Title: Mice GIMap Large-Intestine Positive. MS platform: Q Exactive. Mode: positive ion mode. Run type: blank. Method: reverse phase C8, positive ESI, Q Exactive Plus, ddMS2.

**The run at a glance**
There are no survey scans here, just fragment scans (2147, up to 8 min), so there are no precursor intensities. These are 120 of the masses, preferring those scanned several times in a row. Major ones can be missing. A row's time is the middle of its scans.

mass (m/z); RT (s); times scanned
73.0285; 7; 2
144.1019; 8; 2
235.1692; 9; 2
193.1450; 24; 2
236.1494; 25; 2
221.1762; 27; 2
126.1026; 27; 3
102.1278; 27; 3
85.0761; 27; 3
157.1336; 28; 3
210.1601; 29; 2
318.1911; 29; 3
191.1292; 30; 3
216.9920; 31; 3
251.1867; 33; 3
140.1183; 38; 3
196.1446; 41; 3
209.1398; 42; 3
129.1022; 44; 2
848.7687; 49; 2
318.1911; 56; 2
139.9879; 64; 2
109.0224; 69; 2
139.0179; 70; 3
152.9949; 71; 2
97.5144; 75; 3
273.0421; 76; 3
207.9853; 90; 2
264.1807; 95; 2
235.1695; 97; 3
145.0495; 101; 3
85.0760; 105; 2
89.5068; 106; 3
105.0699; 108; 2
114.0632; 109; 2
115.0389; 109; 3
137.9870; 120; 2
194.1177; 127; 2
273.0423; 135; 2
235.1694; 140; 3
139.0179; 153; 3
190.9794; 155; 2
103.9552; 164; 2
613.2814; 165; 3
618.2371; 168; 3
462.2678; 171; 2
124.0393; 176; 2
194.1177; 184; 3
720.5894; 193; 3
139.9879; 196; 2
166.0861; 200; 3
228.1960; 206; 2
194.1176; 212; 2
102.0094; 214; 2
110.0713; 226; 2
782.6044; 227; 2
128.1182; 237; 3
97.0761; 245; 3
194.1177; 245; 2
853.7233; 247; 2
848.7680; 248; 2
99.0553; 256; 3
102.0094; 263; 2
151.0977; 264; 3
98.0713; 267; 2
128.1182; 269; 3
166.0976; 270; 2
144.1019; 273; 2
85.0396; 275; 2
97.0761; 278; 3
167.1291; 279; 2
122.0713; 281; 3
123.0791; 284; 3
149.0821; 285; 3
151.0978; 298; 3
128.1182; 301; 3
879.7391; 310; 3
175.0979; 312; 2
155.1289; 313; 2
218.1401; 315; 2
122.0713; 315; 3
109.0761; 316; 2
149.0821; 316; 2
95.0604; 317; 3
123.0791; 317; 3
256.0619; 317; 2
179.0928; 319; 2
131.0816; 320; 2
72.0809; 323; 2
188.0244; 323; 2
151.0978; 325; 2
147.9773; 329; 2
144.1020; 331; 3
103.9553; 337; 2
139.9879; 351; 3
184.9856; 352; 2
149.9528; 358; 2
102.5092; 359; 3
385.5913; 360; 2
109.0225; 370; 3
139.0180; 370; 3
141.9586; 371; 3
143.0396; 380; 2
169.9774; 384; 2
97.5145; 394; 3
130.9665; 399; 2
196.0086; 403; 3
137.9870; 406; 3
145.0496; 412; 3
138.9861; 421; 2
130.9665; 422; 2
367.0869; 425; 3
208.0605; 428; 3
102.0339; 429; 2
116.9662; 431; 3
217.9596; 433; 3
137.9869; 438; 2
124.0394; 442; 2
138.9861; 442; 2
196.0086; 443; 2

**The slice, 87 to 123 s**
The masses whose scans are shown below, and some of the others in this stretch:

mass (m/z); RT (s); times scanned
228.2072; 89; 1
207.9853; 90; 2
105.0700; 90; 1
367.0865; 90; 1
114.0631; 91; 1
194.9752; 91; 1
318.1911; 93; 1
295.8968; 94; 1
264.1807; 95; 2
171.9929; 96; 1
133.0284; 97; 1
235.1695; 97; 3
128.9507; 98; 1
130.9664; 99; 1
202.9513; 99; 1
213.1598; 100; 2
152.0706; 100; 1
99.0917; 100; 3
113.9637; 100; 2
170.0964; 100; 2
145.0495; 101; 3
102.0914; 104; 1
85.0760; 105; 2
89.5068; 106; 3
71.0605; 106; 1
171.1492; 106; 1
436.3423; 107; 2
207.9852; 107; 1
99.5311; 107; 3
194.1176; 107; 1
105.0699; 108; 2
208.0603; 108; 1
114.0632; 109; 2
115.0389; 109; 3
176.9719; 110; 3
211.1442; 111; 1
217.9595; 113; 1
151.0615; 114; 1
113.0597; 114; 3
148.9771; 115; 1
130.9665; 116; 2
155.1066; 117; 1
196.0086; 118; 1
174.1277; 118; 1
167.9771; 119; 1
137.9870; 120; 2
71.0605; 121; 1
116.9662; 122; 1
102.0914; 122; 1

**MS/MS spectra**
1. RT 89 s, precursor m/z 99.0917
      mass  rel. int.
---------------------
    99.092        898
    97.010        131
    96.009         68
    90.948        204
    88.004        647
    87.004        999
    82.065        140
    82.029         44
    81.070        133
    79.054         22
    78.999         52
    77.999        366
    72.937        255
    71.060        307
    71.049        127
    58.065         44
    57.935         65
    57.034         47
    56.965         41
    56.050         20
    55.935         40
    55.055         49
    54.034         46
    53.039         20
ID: Fragments: 82.065 C5H8N+, 71.060 C3H7N2+, 55.055 C4H7+, 54.034 C3H4N+. C5H11N2+; most likely C5H10N2 as [M+H]+. No structure assigned.

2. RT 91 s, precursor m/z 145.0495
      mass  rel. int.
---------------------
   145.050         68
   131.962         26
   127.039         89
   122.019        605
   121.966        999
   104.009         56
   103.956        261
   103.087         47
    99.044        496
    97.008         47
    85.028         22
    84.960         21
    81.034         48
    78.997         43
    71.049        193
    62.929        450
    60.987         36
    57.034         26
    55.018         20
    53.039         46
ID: Peaks explained: 127.039 C6H7O3+, 99.044 C5H7O2+, 81.034 C5H5O+, 71.049 C4H7O+, 53.039 C4H5+. Ion formula C6H9O4+; adduct and structure open. Much of the strong signal is not assigned to this ion.

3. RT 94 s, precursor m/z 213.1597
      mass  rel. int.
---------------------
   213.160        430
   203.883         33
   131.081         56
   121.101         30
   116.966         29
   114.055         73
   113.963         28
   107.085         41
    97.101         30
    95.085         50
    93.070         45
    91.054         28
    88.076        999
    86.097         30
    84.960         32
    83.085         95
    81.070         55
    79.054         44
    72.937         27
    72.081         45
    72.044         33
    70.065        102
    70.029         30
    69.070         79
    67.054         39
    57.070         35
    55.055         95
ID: Peaks explained: 88.076 C4H10NO+, 70.065 C4H8N+. C11H21N2O2+; most likely C11H20N2O2 as [M+H]+. No structure assigned.

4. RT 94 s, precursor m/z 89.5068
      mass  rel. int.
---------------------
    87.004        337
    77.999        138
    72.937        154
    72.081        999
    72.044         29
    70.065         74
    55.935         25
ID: Not annotated.

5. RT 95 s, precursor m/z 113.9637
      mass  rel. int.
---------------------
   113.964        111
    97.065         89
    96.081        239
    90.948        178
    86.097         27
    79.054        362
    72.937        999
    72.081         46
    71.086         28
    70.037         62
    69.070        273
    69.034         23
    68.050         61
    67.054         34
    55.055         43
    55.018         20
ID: Probably not a sample metabolite as such: iron adduct ion, FeC2H4NO+.

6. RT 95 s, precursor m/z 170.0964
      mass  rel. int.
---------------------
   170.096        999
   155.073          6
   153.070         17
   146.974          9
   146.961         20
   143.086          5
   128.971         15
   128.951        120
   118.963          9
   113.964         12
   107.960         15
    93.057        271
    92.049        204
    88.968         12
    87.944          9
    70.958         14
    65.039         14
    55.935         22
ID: Ion formula C12H12N+; adduct and structure open. Likely class: Benzene and substituted derivatives.

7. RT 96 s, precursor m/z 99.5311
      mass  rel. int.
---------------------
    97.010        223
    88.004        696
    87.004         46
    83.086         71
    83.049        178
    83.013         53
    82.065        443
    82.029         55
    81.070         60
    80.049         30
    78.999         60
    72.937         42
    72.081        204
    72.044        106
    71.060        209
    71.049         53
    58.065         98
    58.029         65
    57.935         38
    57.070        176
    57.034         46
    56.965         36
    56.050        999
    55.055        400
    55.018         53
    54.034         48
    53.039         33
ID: Unassigned.

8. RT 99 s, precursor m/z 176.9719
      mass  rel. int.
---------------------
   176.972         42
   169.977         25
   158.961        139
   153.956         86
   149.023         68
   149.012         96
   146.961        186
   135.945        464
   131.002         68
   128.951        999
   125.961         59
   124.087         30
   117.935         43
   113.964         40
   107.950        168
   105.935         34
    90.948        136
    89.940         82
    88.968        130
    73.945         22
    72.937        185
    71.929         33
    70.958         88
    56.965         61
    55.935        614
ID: Likely inorganic or metal-containing ion.

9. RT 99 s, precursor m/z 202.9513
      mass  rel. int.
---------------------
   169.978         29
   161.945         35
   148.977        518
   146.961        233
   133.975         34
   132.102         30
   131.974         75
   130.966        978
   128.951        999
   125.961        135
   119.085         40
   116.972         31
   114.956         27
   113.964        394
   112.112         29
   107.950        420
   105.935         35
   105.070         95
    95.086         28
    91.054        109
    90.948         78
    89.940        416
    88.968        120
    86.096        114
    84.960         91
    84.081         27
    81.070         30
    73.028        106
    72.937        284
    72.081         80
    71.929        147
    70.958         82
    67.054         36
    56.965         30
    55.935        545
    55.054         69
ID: Likely inorganic or metal-containing ion.

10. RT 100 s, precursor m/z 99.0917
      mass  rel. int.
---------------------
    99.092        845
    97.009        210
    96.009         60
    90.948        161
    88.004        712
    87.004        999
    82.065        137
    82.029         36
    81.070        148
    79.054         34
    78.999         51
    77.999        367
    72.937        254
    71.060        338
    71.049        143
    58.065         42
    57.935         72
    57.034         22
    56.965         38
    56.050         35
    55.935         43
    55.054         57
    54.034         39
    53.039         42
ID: Fragment formulas: 82.065 C5H8N+, 71.060 C3H7N2+. C5H11N2+; most likely C5H10N2 as [M+H]+. No structure assigned.

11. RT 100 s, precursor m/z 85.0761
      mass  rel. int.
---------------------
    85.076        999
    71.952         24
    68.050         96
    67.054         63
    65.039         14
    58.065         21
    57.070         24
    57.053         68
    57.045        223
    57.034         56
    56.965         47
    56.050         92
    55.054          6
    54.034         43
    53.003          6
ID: Fragments: 68.050 C4H6N+, 57.045 C2H5N2+, 56.050 C3H6N+. C4H9N2+; most likely C4H8N2 as [M+H]+. No structure assigned.

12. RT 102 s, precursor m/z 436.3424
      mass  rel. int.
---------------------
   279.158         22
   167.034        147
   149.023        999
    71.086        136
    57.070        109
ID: Assigned ions: 167.034 C8H7O4+, 149.023 C8H5O3+, 71.086 C5H11+, 57.070 C4H9+. C26H46NO4+; most likely C26H42O4 as [M+NH4]+. No structure assigned.
Chance of each structure for C26H42O4 [M+NH4]+: Dinonyl phthalate, CCCCCCCCCOC(=O)c1ccccc1C(=O)OCCCCCCCCC (11%) | Octyl decyl phthalate, CCCCCCCCCCOC(=O)c1ccccc1C(=O)OCCCCCCCC (5%) | 1-O-heptyl 2-O-undecyl benzene-1,2-dicarboxylate, CCCCCCCCCCCOC(=O)c1ccccc1C(=O)OCCCCCCC (4%) | bis(2-ethylheptyl) benzene-1,2-dicarboxylate, CCCCCC(CC)COC(=O)c1ccccc1C(=O)OCC(CC)CCCCC (3%) | none of these (77%)

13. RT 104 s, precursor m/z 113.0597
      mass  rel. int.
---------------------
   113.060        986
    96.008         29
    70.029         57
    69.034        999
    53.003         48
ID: Ion formula C6H9O2+; adduct and structure open.

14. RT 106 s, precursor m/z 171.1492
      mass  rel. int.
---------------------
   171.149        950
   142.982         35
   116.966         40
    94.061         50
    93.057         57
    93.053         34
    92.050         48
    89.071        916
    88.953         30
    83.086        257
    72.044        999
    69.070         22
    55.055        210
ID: Fragments: 89.071 C3H9N2O+, 83.086 C6H11+, 72.044 C3H6NO+, 55.055 C4H7+. C9H19N2O+; most likely C9H18N2O as [M+H]+. No structure assigned.
Chance of each structure for C9H18N2O [M+H]+: 3-Cyclohexyl-1,1-dimethylurea, CN(C)C(=O)NC1CCCCC1 (25%) | none of these (75%)

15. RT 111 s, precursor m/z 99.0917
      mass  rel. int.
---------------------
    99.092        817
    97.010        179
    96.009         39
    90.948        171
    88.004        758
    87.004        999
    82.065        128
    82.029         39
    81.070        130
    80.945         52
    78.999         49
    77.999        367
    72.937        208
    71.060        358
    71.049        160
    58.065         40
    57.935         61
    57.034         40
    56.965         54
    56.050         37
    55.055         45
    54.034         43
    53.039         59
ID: Peaks explained: 82.065 C5H8N+, 71.060 C3H7N2+, 58.065 C3H8N+, 55.055 C4H7+, 54.034 C3H4N+, 53.039 C4H5+. C5H11N2+; most likely C5H10N2 as [M+H]+. No structure assigned.

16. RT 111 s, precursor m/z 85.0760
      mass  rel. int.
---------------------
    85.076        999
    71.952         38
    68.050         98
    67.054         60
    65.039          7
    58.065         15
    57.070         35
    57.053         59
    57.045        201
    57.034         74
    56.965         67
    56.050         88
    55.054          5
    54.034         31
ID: Fragment formulas: 68.050 C4H6N+, 58.065 C3H8N+, 57.045 C2H5N2+, 56.050 C3H6N+, 54.034 C3H4N+. C4H9N2+; most likely C4H8N2 as [M+H]+. No structure assigned.

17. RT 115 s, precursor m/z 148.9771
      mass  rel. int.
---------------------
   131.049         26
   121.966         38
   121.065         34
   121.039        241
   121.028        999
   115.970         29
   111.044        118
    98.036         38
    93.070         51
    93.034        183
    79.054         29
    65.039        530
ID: Unknown.

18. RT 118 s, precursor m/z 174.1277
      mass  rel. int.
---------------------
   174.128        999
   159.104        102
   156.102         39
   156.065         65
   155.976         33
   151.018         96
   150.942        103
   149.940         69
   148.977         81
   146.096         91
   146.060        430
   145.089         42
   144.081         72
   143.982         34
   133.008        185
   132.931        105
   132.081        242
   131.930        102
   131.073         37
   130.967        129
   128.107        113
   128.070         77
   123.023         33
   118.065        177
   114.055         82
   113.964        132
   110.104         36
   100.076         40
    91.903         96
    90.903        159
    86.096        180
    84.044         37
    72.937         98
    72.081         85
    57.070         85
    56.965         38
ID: Assigned product ions: 132.081 C9H10N+, 86.096 C5H12N+. C12H16N+; most likely C12H15N as [M+H]+. No structure assigned.

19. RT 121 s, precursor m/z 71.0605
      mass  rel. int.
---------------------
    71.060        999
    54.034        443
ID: Likely Aminopropionitrile, N#CCCN (C3H6N2, [M+H]+). Likely class: Organonitrogen compounds.
Chance of each structure for C3H6N2 [M+H]+: Aminopropionitrile, N#CCCN (80%) | none of these (20%)

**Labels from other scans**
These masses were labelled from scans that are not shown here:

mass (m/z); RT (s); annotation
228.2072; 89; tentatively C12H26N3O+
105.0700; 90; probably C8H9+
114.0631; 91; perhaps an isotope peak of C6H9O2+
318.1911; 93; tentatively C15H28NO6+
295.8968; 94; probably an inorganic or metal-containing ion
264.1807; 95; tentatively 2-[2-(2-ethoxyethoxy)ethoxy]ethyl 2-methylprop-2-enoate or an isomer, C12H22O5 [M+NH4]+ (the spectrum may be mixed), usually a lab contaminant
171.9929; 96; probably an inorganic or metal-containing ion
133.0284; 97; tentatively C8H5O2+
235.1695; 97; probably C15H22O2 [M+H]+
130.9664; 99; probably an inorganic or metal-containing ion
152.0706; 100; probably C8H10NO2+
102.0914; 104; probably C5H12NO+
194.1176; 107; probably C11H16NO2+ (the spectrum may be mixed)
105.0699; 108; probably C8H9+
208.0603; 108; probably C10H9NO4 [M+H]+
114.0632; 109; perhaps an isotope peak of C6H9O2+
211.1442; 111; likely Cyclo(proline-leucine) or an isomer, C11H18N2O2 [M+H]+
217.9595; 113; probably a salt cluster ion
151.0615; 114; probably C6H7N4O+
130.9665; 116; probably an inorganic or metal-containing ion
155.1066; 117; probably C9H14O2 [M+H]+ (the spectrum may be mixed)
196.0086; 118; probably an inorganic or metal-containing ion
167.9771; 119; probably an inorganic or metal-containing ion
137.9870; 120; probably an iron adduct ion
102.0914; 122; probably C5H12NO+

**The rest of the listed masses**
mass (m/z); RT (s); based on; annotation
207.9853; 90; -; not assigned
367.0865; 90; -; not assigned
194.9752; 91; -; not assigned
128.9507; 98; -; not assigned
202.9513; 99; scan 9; probably an inorganic or metal-containing ion
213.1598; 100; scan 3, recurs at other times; probably C11H20N2O2 [M+H]+ (perhaps background, or a peak's tail)
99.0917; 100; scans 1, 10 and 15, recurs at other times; probably C5H10N2 [M+H]+ (perhaps background, or a peak's tail)
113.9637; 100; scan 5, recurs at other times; probably an iron adduct ion (perhaps background, or a peak's tail)
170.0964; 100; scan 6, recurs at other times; C12H12N+ (perhaps background, or a peak's tail)
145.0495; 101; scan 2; probably C6H9O4+ (the spectrum may be mixed)
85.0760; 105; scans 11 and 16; probably C4H8N2 [M+H]+
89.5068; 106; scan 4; not assigned
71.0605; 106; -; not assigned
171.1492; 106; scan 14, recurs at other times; probably C9H18N2O [M+H]+ (perhaps background, or a peak's tail)
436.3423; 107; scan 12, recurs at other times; probably C26H42O4 [M+NH4]+ (perhaps background, or a peak's tail)
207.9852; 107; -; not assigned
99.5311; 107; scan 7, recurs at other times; not assigned (perhaps background, or a peak's tail)
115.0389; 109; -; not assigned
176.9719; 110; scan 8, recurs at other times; probably an inorganic or metal-containing ion (perhaps background, or a peak's tail)
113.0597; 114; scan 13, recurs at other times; C6H9O2+ (perhaps background, or a peak's tail)
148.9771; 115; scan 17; not assigned
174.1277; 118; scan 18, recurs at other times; probably C12H15N [M+H]+ (perhaps background, or a peak's tail)
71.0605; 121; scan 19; likely Aminopropionitrile, C3H6N2 [M+H]+
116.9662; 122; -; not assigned